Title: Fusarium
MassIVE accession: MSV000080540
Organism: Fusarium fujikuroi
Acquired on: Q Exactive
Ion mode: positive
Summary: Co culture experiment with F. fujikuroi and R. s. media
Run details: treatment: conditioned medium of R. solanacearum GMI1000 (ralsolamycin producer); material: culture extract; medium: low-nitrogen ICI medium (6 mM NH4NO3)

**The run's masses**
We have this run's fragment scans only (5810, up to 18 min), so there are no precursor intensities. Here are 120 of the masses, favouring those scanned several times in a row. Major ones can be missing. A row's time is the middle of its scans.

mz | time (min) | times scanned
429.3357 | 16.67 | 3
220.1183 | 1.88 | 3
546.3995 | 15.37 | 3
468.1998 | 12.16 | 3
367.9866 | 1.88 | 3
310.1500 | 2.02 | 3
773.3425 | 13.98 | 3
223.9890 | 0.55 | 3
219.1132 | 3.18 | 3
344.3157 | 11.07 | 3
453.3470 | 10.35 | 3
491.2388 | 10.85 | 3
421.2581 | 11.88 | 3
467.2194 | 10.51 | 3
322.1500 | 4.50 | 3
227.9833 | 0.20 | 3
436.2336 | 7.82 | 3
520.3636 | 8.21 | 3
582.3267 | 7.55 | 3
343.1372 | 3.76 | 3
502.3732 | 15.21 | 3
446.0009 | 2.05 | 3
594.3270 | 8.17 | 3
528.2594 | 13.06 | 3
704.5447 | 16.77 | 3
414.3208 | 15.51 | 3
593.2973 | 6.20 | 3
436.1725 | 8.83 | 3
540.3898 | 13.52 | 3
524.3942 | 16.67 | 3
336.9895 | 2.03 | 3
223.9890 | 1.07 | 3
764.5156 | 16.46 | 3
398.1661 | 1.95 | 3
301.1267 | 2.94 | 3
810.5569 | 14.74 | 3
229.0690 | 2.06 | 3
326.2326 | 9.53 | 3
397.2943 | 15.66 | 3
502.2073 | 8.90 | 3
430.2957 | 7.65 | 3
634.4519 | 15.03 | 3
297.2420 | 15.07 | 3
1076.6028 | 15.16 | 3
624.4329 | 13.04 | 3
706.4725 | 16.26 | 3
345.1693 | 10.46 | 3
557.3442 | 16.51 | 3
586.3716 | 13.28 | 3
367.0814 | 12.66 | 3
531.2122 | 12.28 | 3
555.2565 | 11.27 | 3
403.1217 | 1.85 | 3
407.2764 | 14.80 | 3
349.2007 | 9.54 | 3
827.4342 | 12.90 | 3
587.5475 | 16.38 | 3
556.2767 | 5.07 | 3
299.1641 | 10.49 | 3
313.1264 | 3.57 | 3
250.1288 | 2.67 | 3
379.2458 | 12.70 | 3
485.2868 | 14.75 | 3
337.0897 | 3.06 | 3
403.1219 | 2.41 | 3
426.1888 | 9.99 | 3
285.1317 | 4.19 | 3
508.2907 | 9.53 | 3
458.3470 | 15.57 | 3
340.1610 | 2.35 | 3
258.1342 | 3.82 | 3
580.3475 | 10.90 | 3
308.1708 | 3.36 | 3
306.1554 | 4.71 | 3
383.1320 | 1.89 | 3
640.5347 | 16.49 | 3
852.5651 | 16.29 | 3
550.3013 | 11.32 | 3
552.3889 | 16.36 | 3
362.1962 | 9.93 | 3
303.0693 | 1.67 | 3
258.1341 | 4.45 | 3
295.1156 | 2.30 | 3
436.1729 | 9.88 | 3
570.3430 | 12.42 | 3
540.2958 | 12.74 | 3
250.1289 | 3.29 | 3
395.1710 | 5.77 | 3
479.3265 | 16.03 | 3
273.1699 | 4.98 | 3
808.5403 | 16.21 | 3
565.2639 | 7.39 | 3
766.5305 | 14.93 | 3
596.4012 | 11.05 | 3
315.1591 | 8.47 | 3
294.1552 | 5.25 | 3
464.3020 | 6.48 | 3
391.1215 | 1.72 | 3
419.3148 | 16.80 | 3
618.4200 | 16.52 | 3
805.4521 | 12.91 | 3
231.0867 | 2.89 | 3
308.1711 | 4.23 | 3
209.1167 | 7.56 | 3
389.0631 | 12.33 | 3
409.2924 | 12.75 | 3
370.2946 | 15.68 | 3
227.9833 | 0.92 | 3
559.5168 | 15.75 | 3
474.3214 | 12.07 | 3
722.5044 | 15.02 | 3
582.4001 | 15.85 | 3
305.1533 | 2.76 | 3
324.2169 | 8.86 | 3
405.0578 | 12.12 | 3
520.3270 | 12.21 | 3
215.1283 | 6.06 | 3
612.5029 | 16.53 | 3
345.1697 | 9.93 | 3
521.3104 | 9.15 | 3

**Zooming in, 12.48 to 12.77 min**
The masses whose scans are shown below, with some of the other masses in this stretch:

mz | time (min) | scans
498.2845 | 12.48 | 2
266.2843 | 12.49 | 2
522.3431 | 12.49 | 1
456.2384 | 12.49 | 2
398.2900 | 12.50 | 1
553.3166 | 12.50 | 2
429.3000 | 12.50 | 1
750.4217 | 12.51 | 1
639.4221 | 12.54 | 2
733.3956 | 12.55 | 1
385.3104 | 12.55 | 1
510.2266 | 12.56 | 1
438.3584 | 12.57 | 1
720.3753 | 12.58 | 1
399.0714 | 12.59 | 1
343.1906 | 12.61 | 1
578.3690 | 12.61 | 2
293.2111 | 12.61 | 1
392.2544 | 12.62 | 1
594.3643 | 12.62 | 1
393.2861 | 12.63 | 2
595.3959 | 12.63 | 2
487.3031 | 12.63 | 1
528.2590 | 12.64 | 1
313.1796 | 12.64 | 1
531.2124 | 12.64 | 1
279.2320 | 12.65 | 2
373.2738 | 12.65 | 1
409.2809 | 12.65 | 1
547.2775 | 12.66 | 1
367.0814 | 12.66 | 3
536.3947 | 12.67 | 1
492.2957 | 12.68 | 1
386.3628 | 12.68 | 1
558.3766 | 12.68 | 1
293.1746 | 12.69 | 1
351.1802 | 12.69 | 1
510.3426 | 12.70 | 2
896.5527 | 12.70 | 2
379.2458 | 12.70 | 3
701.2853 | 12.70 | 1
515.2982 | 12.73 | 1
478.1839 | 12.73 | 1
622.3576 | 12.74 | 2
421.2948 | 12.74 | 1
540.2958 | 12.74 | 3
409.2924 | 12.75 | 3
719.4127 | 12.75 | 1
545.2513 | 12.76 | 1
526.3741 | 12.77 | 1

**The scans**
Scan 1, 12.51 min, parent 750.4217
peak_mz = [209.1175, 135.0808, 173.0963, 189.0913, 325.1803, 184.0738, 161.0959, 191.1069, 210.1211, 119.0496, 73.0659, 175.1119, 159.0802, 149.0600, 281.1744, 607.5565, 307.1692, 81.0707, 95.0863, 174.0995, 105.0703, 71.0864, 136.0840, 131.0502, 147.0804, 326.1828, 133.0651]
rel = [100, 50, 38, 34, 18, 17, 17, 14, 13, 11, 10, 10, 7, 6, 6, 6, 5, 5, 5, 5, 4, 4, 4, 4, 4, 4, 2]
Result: Tentatively CC(C)(c1ccc(OCC(O)CO)cc1)c1ccc(OCC(O)CCCC(O)COc2ccc(C(C)(C)c3ccc(OCC(O)CO)cc3)cc2)cc1 or a related isomer (C43H56O10, [M+NH4]+). Likely class: Benzene and substituted derivatives.
Peaks:
- m/z 325.1803 C21H25O3+
- m/z 307.1692 C21H23O2+
- m/z 281.1744 C16H25O4+
- m/z 209.1175 C12H17O3+
- m/z 191.1069 C12H15O2+
- m/z 189.0913 C12H13O2+
- m/z 175.1119 C12H15O+
- m/z 173.0963 C12H13O+
- m/z 161.0959 C11H13O+
- m/z 159.0802 C11H11O+
- m/z 149.0600 C9H9O2+
- m/z 119.0496 C8H7O+
- m/z 105.0703 C8H9+
- m/z 95.0863 C7H11+
- m/z 81.0707 C6H9+
- m/z 73.0659 C4H9O+

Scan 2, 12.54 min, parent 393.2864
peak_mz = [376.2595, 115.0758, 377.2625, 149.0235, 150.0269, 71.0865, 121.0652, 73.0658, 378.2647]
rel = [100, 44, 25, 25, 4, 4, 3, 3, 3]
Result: Tentative composition C21H37N4O3+.
Possible structures for C21H33N3O3 [M+NH4]+ (probability):
- 0.25 CC(C)(C)C(=O)Nc1cc(NC(=O)C(C)(C)C)cc(NC(=O)C(C)(C)C)c1
- 0.75 something else
Peaks:
- m/z 376.2595 C21H34N3O3+
- m/z 149.0235 C8H5O3+
- m/z 115.0758 C6H11O2+

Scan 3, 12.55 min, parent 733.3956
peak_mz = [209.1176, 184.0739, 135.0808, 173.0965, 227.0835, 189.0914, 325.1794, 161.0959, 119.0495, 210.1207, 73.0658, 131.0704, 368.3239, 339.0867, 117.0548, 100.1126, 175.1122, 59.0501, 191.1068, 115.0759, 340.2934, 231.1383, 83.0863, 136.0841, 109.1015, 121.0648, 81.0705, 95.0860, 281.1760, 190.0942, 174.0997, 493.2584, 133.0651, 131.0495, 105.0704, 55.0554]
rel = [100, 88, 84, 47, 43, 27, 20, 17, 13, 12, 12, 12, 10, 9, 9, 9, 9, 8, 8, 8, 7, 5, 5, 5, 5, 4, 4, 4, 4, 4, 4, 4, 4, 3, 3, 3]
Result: Elutes with scan 1, and the two masses fit one molecule, C43H56O10, as [M+NH4]+ there and [M+H]+ here. Going by this scan only: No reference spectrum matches. Formula: undetermined. By mass alone: 117.0548 C5H9O3+, 115.0759 C6H11O2+, 100.1126 C6H14N+, 73.0658 C4H9O+, 59.0501 C3H7O+.

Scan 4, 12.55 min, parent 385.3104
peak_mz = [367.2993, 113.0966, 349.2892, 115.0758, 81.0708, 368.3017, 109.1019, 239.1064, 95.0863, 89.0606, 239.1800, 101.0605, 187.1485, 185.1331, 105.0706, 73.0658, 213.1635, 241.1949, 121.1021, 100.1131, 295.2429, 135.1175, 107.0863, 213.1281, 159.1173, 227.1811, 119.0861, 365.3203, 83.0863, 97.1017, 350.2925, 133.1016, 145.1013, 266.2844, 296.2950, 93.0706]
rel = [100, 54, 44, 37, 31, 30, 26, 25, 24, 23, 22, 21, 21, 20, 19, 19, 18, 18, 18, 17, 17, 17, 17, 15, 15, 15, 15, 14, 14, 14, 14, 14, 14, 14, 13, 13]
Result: The ion is C26H41O2+.
Peaks:
- m/z 367.2993 C26H39O+
- m/z 349.2892 C26H37+
- m/z 295.2429 C22H31+
- m/z 241.1949 C18H25+
- m/z 239.1800 C18H23+
- m/z 227.1811 C17H23+
- m/z 213.1635 C16H21+
- m/z 213.1281 C15H17O+
- m/z 187.1485 C14H19+
- m/z 185.1331 C14H17+
- m/z 159.1173 C12H15+
- m/z 145.1013 C11H13+
- m/z 135.1175 C10H15+
- m/z 133.1016 C10H13+
- m/z 121.1021 C9H13+
- m/z 119.0861 C9H11+
- m/z 115.0758 C6H11O2+
- m/z 113.0966 C7H13O+
- m/z 109.1019 C8H13+
- m/z 107.0863 C8H11+
- m/z 105.0706 C8H9+
- m/z 101.0605 C5H9O2+
- m/z 97.1017 C7H13+
- m/z 95.0863 C7H11+
- m/z 93.0706 C7H9+
- m/z 83.0863 C6H11+
- m/z 81.0708 C6H9+
- m/z 73.0658 C4H9O+

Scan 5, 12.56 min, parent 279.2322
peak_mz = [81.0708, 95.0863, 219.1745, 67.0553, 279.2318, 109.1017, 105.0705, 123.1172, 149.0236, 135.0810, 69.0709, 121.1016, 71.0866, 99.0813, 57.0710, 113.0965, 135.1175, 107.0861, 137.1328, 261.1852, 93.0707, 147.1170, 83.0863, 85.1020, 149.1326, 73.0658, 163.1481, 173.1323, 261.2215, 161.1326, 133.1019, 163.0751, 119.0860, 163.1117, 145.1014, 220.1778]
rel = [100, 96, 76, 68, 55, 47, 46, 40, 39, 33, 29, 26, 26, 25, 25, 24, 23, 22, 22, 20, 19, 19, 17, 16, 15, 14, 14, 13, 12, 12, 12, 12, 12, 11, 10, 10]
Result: The ion is C18H31O2+.
Peaks:
- m/z 279.2318 C18H31O2+ (precursor)
- m/z 261.2215 C18H29O+
- m/z 219.1745 C15H23O+
- m/z 163.1481 C12H19+
- m/z 163.1117 C11H15O+
- m/z 161.1326 C12H17+
- m/z 149.1326 C11H17+
- m/z 147.1170 C11H15+
- m/z 145.1014 C11H13+
- m/z 137.1328 C10H17+
- m/z 135.1175 C10H15+
- m/z 133.1019 C10H13+
- m/z 123.1172 C9H15+
- m/z 121.1016 C9H13+
- m/z 119.0860 C9H11+
- m/z 113.0965 C7H13O+
- m/z 109.1017 C8H13+
- m/z 107.0861 C8H11+
- m/z 105.0705 C8H9+
- m/z 99.0813 C6H11O+
- m/z 95.0863 C7H11+
- m/z 93.0707 C7H9+
- m/z 85.1020 C6H13+
- m/z 83.0863 C6H11+
- m/z 81.0708 C6H9+
- m/z 73.0658 C4H9O+
- m/z 71.0866 C5H11+
- m/z 69.0709 C5H9+
- m/z 67.0553 C5H7+
- m/z 57.0710 C4H9+

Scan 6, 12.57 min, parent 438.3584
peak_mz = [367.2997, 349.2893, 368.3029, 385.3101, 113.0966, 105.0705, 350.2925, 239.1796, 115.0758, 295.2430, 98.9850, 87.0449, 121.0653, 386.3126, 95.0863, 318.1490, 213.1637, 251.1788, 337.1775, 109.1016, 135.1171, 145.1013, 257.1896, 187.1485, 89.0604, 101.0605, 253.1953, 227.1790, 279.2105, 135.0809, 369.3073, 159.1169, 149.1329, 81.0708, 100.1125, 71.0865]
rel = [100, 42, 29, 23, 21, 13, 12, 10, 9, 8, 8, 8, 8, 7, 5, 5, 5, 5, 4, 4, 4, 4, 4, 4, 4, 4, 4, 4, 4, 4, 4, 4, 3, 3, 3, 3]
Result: Tentatively CCC(=O)CCC(C)C1CCC2C3C(O)CC4CC(O)CCC4(C)C3CC(O)C12C or a related isomer (C26H44O4, [M+NH4]+).
Possible structures for C26H44O4 [M+NH4]+ (probability):
- 0.26 CCC(=O)CCC(C)C1CCC2C3C(O)CC4CC(O)CCC4(C)C3CC(O)C12C
- 0.74 something else
Peaks:
- m/z 385.3101 C26H41O2+
- m/z 367.2997 C26H39O+
- m/z 349.2893 C26H37+
- m/z 239.1796 C18H23+
- m/z 213.1637 C16H21+
- m/z 135.1171 C10H15+
- m/z 115.0758 C6H11O2+
- m/z 113.0966 C7H13O+
- m/z 109.1016 C8H13+
- m/z 105.0705 C8H9+
- m/z 95.0863 C7H11+
- m/z 87.0449 C4H7O2+

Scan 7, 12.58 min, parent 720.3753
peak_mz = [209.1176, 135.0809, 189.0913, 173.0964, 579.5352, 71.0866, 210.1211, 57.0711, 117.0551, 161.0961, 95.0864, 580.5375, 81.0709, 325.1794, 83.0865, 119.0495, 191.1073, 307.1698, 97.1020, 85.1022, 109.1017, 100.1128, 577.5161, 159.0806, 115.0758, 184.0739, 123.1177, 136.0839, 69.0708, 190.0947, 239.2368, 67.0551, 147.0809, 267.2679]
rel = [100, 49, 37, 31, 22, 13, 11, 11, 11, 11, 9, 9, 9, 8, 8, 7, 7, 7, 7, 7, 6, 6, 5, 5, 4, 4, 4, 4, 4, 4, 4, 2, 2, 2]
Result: Likely formula C41H50O10 ([M+NH4]+, ion C41H54NO10+).
Possible structures for C41H50O10 [M+NH4]+ (probability):
- 0.13 CC(=O)OCC(O)COc1ccc(C(C)(C)c2ccc(OCC(O)COc3ccc(C(C)(C)c4ccc(OCC(O)CO)cc4)cc3)cc2)cc1 (in silico)
- 0.87 something else
Peaks:
- m/z 325.1794 C21H25O3+
- m/z 307.1698 C21H23O2+
- m/z 209.1176 C12H17O3+
- m/z 191.1073 C12H15O2+
- m/z 189.0913 C12H13O2+
- m/z 173.0964 C12H13O+
- m/z 161.0961 C11H13O+
- m/z 159.0806 C11H11O+
- m/z 123.1177 C9H15+
- m/z 119.0495 C8H7O+
- m/z 117.0551 C5H9O3+
- m/z 115.0758 C6H11O2+
- m/z 109.1017 C8H13+
- m/z 97.1020 C7H13+
- m/z 95.0864 C7H11+
- m/z 85.1022 C6H13+
- m/z 83.0865 C6H11+
- m/z 81.0709 C6H9+
- m/z 71.0866 C5H11+

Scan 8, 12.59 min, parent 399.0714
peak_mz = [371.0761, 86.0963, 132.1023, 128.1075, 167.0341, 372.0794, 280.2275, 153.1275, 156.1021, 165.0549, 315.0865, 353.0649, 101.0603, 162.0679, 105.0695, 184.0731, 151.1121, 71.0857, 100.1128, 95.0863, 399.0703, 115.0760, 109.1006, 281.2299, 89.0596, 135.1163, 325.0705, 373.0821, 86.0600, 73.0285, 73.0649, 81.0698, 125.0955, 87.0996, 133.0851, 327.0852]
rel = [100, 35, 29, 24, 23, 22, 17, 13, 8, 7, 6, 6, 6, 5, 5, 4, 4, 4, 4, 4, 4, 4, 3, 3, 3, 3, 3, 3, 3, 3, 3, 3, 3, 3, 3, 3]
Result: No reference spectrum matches. Formula candidates: C12H19N2O11S+ 0.28. By mass alone: 132.1023 C6H14NO2+, 128.1075 C7H14NO+, 105.0695 C8H9+, 101.0603 C5H9O2+, 86.0963 C5H12N+.

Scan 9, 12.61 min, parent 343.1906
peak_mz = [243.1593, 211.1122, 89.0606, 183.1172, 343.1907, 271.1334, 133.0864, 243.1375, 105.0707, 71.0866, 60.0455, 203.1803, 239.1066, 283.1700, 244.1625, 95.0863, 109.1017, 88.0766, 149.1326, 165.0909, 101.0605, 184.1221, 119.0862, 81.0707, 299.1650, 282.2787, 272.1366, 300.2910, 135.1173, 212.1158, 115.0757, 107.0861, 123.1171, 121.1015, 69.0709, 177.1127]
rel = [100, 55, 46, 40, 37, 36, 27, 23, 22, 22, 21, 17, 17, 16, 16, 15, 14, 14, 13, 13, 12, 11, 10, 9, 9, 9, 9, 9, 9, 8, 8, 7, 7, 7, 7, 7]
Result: The ion is C21H27O4+.
Peaks:
- m/z 343.1907 C21H27O4+ (precursor)
- m/z 299.1650 C19H23O3+
- m/z 283.1700 C19H23O2+
- m/z 271.1334 C17H19O3+
- m/z 243.1593 C13H23O4+
- m/z 243.1375 C16H19O2+
- m/z 239.1066 C16H15O2+
- m/z 211.1122 C15H15O+
- m/z 203.1803 C15H23+
- m/z 183.1172 C14H15+
- m/z 165.0909 C10H13O2+
- m/z 149.1326 C11H17+
- m/z 135.1173 C10H15+
- m/z 123.1171 C9H15+
- m/z 121.1015 C9H13+
- m/z 119.0862 C9H11+
- m/z 115.0757 C6H11O2+
- m/z 109.1017 C8H13+
- m/z 107.0861 C8H11+
- m/z 105.0707 C8H9+
- m/z 101.0605 C5H9O2+
- m/z 95.0863 C7H11+
- m/z 81.0707 C6H9+
- m/z 71.0866 C5H11+
- m/z 69.0709 C5H9+

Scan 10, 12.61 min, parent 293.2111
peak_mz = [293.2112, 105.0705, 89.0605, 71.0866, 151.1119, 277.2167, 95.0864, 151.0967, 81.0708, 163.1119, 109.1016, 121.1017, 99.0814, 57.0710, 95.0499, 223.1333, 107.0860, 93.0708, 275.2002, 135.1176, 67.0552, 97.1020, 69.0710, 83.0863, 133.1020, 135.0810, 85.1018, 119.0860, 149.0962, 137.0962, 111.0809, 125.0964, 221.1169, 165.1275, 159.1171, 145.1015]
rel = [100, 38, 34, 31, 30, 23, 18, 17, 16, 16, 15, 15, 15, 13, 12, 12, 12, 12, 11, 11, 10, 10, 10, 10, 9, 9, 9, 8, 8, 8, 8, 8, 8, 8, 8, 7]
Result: The ion is C18H29O3+.
Peaks:
- m/z 293.2112 C18H29O3+ (precursor)
- m/z 275.2002 C18H27O2+
- m/z 223.1333 C13H19O3+
- m/z 221.1169 C13H17O3+
- m/z 165.1275 C11H17O+
- m/z 163.1119 C11H15O+
- m/z 159.1171 C12H15+
- m/z 151.1119 C10H15O+
- m/z 149.0962 C10H13O+
- m/z 145.1015 C11H13+
- m/z 137.0962 C9H13O+
- m/z 135.1176 C10H15+
- m/z 133.1020 C10H13+
- m/z 125.0964 C8H13O+
- m/z 121.1017 C9H13+
- m/z 119.0860 C9H11+
- m/z 111.0809 C7H11O+
- m/z 109.1016 C8H13+
- m/z 107.0860 C8H11+
- m/z 105.0705 C8H9+
- m/z 99.0814 C6H11O+
- m/z 97.1020 C7H13+
- m/z 95.0864 C7H11+
- m/z 95.0499 C6H7O+
- m/z 93.0708 C7H9+
- m/z 85.1018 C6H13+
- m/z 83.0863 C6H11+
- m/z 81.0708 C6H9+
- m/z 71.0866 C5H11+
- m/z 69.0710 C5H9+
- m/z 67.0552 C5H7+
- m/z 57.0710 C4H9+

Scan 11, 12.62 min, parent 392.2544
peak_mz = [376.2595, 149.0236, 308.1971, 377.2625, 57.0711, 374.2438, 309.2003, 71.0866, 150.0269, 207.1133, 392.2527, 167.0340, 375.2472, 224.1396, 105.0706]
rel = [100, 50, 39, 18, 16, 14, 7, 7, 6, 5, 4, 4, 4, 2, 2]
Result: Precursor ion composition C21H34N3O4+; no structure assigned.
Peaks:
- m/z 392.2527 C21H34N3O4+ (precursor)
- m/z 374.2438 C21H32N3O3+
- m/z 308.1971 C16H26N3O3+
- m/z 207.1133 C11H15N2O2+
- m/z 149.0236 C8H5O3+
- m/z 71.0866 C5H11+

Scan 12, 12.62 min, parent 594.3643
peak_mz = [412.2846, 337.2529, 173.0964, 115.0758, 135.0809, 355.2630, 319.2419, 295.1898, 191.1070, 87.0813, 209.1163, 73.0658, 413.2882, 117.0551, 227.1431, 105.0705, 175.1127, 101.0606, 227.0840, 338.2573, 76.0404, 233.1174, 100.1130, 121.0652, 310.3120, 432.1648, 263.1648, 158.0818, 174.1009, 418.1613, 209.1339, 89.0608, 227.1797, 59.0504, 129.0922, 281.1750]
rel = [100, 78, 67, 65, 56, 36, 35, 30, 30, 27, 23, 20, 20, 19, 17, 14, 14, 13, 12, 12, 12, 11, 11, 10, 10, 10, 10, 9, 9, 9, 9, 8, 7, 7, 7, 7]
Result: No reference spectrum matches. Formula: undetermined. By mass alone: 158.0818 C7H12NO3+, 129.0922 C7H13O2+, 117.0551 C5H9O3+, 115.0758 C6H11O2+, 105.0705 C8H9+, 101.0606 C5H9O2+, 100.1130 C6H14N+, 89.0608 C4H9O2+, 87.0813 C5H11O+, 76.0404 C2H6NO2+, 73.0658 C4H9O+.

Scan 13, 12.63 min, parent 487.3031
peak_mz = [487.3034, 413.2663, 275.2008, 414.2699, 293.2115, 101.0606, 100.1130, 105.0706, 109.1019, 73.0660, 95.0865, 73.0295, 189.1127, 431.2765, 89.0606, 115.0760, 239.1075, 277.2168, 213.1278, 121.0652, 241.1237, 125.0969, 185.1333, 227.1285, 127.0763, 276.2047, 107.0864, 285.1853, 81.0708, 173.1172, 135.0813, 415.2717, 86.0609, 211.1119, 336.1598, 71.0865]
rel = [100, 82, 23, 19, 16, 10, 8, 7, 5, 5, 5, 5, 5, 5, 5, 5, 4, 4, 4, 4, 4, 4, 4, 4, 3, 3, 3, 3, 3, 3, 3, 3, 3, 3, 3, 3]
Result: Likely formula C27H44O6 ([M+Na]+, ion C27H44NaO6+). This ion alone may not settle the call.
Peaks:
- m/z 487.3034 C27H44NaO6+ (precursor)
- m/z 431.2765 C24H40NaO5+
- m/z 413.2663 C24H38NaO4+
- m/z 293.2115 C18H29O3+
- m/z 277.2168 C18H29O2+
- m/z 275.2008 C18H27O2+
- m/z 241.1237 C16H17O2+
- m/z 239.1075 C16H15O2+
- m/z 227.1285 C12H19O4+
- m/z 213.1278 C15H17O+
- m/z 189.1127 C9H17O4+
- m/z 185.1333 C14H17+
- m/z 127.0763 C7H11O2+
- m/z 125.0969 C8H13O+
- m/z 115.0760 C6H11O2+
- m/z 109.1019 C8H13+
- m/z 107.0864 C8H11+
- m/z 105.0706 C8H9+
- m/z 101.0606 C5H9O2+
- m/z 95.0865 C7H11+
- m/z 73.0660 C4H9O+
- m/z 73.0295 C3H5O2+

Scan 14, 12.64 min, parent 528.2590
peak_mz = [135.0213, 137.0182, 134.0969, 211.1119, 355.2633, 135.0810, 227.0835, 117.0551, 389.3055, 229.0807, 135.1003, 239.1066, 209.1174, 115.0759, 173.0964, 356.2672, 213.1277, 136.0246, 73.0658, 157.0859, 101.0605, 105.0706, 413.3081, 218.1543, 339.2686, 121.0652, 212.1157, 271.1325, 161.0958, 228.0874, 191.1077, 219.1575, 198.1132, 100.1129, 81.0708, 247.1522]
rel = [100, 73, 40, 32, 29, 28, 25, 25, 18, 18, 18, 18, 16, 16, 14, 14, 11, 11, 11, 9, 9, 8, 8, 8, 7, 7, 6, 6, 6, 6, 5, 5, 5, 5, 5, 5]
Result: Tentative composition C29H38NO8+. This ion alone may not settle the call.

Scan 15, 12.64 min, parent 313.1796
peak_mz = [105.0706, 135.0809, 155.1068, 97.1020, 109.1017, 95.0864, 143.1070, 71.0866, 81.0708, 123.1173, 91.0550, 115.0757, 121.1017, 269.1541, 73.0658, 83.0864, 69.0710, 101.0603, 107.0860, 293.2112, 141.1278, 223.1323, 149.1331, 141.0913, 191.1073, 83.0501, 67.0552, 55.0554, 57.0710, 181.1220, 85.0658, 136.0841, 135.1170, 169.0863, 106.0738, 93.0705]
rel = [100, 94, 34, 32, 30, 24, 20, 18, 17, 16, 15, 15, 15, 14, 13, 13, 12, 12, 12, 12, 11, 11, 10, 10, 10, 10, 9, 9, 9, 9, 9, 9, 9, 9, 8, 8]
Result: Likely formula C20H24O3 ([M+H]+, ion C20H25O3+).
Peaks:
- m/z 269.1541 C18H21O2+
- m/z 191.1073 C12H15O2+
- m/z 181.1220 C11H17O2+
- m/z 169.0863 C9H13O3+
- m/z 155.1068 C9H15O2+
- m/z 149.1331 C11H17+
- m/z 143.1070 C8H15O2+
- m/z 141.1278 C9H17O+
- m/z 141.0913 C8H13O2+
- m/z 135.1170 C10H15+
- m/z 123.1173 C9H15+
- m/z 121.1017 C9H13+
- m/z 115.0757 C6H11O2+
- m/z 109.1017 C8H13+
- m/z 107.0860 C8H11+
- m/z 105.0706 C8H9+
- m/z 101.0603 C5H9O2+
- m/z 97.1020 C7H13+
- m/z 95.0864 C7H11+
- m/z 93.0705 C7H9+
- m/z 91.0550 C7H7+
- m/z 85.0658 C5H9O+
- m/z 83.0864 C6H11+
- m/z 83.0501 C5H7O+
- m/z 81.0708 C6H9+
- m/z 73.0658 C4H9O+
- m/z 71.0866 C5H11+
- m/z 69.0710 C5H9+
- m/z 67.0552 C5H7+
- m/z 57.0710 C4H9+
- m/z 55.0554 C4H7+

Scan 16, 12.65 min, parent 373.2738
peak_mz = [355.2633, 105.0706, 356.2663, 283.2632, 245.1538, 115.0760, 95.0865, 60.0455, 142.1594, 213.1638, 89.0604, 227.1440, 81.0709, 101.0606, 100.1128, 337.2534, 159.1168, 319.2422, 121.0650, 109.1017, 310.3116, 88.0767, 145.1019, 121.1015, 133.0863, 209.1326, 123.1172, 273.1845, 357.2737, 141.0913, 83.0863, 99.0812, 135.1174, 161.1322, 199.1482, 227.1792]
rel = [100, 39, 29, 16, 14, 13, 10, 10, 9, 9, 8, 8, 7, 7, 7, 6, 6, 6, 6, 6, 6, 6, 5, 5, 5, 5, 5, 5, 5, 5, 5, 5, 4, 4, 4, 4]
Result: The ion is C24H37O3+.
Peaks:
- m/z 355.2633 C24H35O2+
- m/z 337.2534 C24H33O+
- m/z 319.2422 C24H31+
- m/z 273.1845 C18H25O2+
- m/z 245.1538 C16H21O2+
- m/z 227.1792 C17H23+
- m/z 227.1440 C16H19O+
- m/z 213.1638 C16H21+
- m/z 199.1482 C15H19+
- m/z 161.1322 C12H17+
- m/z 159.1168 C12H15+
- m/z 145.1019 C11H13+
- m/z 141.0913 C8H13O2+
- m/z 135.1174 C10H15+
- m/z 123.1172 C9H15+
- m/z 121.1015 C9H13+
- m/z 115.0760 C6H11O2+
- m/z 109.1017 C8H13+
- m/z 105.0706 C8H9+
- m/z 101.0606 C5H9O2+
- m/z 99.0812 C6H11O+
- m/z 95.0865 C7H11+
- m/z 83.0863 C6H11+
- m/z 81.0709 C6H9+

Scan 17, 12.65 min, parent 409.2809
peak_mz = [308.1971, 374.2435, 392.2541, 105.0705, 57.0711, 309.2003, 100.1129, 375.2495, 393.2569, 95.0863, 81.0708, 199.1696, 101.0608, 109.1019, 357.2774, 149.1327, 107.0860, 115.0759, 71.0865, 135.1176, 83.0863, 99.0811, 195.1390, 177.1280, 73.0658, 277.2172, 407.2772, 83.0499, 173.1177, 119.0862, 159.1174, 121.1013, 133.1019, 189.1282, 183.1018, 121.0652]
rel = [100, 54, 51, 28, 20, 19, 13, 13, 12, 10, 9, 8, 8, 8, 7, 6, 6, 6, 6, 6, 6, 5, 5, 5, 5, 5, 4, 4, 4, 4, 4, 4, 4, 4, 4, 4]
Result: Formula only (level 4): C21H36N4O4, [M+H]+.
Peaks:
- m/z 392.2541 C21H34N3O4+
- m/z 374.2435 C21H32N3O3+
- m/z 308.1971 C16H26N3O3+
- m/z 277.2172 C18H29O2+
- m/z 199.1696 C12H23O2+
- m/z 195.1390 C12H19O2+
- m/z 177.1280 C12H17O+
- m/z 173.1177 C9H17O3+
- m/z 159.1174 C12H15+
- m/z 149.1327 C11H17+
- m/z 135.1176 C10H15+
- m/z 119.0862 C9H11+
- m/z 115.0759 C6H11O2+
- m/z 109.1019 C8H13+
- m/z 107.0860 C8H11+
- m/z 105.0705 C8H9+
- m/z 101.0608 C5H9O2+
- m/z 100.1129 C6H14N+
- m/z 99.0811 C6H11O+
- m/z 95.0863 C7H11+
- m/z 83.0863 C6H11+
- m/z 83.0499 C5H7O+
- m/z 81.0708 C6H9+
- m/z 73.0658 C4H9O+
- m/z 71.0865 C5H11+

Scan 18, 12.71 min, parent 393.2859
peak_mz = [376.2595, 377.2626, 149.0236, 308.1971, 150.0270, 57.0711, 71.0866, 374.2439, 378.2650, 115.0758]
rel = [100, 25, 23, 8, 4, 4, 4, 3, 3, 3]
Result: Tentative composition C21H37N4O3+.
Possible structures for C21H33N3O3 [M+NH4]+ (probability):
- 0.25 CC(C)(C)C(=O)Nc1cc(NC(=O)C(C)(C)C)cc(NC(=O)C(C)(C)C)c1
- 0.75 something else
Peaks:
- m/z 376.2595 C21H34N3O3+
- m/z 308.1971 C16H26N3O3+
- m/z 149.0236 C8H5O3+

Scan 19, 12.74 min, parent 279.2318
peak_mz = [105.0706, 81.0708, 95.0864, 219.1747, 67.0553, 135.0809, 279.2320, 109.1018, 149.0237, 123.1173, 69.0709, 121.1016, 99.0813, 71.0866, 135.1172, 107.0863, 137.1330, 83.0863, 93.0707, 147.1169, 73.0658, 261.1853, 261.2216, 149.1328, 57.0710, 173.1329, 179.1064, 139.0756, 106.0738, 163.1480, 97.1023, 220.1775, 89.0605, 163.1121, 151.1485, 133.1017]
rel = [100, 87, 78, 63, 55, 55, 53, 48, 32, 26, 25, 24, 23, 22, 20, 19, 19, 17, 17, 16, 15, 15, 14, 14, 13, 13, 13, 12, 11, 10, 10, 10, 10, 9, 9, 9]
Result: The ion is C18H31O2+.
Peaks:
- m/z 279.2320 C18H31O2+ (precursor)
- m/z 261.2216 C18H29O+
- m/z 219.1747 C15H23O+
- m/z 179.1064 C11H15O2+
- m/z 163.1480 C12H19+
- m/z 163.1121 C11H15O+
- m/z 151.1485 C11H19+
- m/z 149.1328 C11H17+
- m/z 147.1169 C11H15+
- m/z 139.0756 C8H11O2+
- m/z 137.1330 C10H17+
- m/z 135.1172 C10H15+
- m/z 133.1017 C10H13+
- m/z 123.1173 C9H15+
- m/z 121.1016 C9H13+
- m/z 109.1018 C8H13+
- m/z 107.0863 C8H11+
- m/z 105.0706 C8H9+
- m/z 99.0813 C6H11O+
- m/z 97.1023 C7H13+
- m/z 95.0864 C7H11+
- m/z 93.0707 C7H9+
- m/z 83.0863 C6H11+
- m/z 81.0708 C6H9+
- m/z 73.0658 C4H9O+
- m/z 71.0866 C5H11+
- m/z 69.0709 C5H9+
- m/z 67.0553 C5H7+
- m/z 57.0710 C4H9+

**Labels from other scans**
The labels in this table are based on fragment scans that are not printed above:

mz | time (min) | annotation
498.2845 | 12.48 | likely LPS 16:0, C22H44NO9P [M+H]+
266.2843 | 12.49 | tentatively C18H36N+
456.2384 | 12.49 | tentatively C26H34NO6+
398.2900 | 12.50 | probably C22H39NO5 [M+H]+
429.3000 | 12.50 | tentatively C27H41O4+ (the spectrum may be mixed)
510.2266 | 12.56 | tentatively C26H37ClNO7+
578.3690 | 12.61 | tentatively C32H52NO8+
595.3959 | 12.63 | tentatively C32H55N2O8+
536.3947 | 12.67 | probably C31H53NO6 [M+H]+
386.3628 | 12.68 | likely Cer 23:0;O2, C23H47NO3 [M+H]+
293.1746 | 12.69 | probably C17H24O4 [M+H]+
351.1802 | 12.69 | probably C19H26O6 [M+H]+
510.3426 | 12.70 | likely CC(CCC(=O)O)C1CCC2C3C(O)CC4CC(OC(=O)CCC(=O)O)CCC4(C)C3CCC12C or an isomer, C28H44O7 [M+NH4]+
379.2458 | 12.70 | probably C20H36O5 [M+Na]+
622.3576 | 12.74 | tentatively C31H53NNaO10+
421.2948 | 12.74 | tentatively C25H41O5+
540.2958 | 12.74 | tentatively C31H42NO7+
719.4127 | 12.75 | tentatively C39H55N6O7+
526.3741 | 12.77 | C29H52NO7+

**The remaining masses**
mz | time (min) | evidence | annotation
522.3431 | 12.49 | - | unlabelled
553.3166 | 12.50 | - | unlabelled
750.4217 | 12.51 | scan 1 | tentatively CC(C)(c1ccc(OCC(O)CO)cc1)c1ccc(OCC(O)CCCC(O)COc2ccc(C(C)(C)c3ccc(OCC(O)CO)cc3)cc2)cc1 or an isomer, C43H56O10 [M+NH4]+
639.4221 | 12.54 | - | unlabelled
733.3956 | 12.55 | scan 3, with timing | probably [M+H]+ of the molecule that gives 750.4217 (C43H56O10)
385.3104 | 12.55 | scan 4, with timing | probably [M+H-2H2O]+ of the molecule that gives 438.3584 (C26H44O4)
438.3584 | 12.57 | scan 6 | tentatively CCC(=O)CCC(C)C1CCC2C3C(O)CC4CC(O)CCC4(C)C3CC(O)C12C or an isomer, C26H44O4 [M+NH4]+
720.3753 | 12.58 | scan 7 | probably C41H50O10 [M+NH4]+
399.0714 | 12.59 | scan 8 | unlabelled
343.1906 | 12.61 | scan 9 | C21H27O4+
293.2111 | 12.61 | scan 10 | C18H29O3+
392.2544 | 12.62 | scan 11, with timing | probably [M+H-NH3]+ of the molecule that gives 409.2809 (C21H36N4O4)
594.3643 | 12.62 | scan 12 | unlabelled
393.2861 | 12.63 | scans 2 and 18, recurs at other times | tentatively C21H37N4O3+ (perhaps background, or a peak's tail)
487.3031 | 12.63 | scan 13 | probably C27H44O6 [M+Na]+
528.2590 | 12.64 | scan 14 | tentatively C29H38NO8+
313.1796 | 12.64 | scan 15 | probably C20H24O3 [M+H]+
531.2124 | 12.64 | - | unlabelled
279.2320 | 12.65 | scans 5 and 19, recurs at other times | C18H31O2+ (perhaps background, or a peak's tail)
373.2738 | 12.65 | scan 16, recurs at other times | C24H37O3+ (perhaps background, or a peak's tail)
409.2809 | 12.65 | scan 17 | probably C21H36N4O4 [M+H]+
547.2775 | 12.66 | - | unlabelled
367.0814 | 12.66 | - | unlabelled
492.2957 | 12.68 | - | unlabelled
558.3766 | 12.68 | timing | probably [M+Na]+ of the molecule that gives 536.3947 (C31H53NO6)
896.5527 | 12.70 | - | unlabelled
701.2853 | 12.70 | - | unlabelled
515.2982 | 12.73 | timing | probably [M+Na]+ of the molecule that gives 510.3426 (C28H44O7)
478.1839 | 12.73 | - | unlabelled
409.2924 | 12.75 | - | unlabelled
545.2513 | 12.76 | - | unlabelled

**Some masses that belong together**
- At 12.51 min, 2 masses probably come from one molecule, tentatively CC(C)(c1ccc(OCC(O)CO)cc1)c1ccc(OCC(O)CCCC(O)COc2ccc(C(C)(C)c3ccc(OCC(O)CO)cc3)cc2)cc1 or an isomer (C43H56O10): 750.4217 [M+NH4]+ and 733.3956 [M+H]+.
- At 12.57 min, 2 masses probably come from one molecule, tentatively CCC(=O)CCC(C)C1CCC2C3C(O)CC4CC(O)CCC4(C)C3CC(O)C12C or an isomer (C26H44O4): 438.3584 [M+NH4]+ and 385.3104 [M+H-2H2O]+.
- At 12.65 min, 2 masses probably come from one molecule, C21H36N4O4: 409.2809 [M+H]+ and 392.2544 [M+H-NH3]+.
- At 12.67 min, 2 masses probably come from one molecule, C31H53NO6: 536.3947 [M+H]+ and 558.3766 [M+Na]+.
- At 12.70 min, 2 masses probably come from one molecule, likely CC(CCC(=O)O)C1CCC2C3C(O)CC4CC(OC(=O)CCC(=O)O)CCC4(C)C3CCC12C or an isomer (C28H44O7): 510.3426 [M+NH4]+ and 515.2982 [M+Na]+.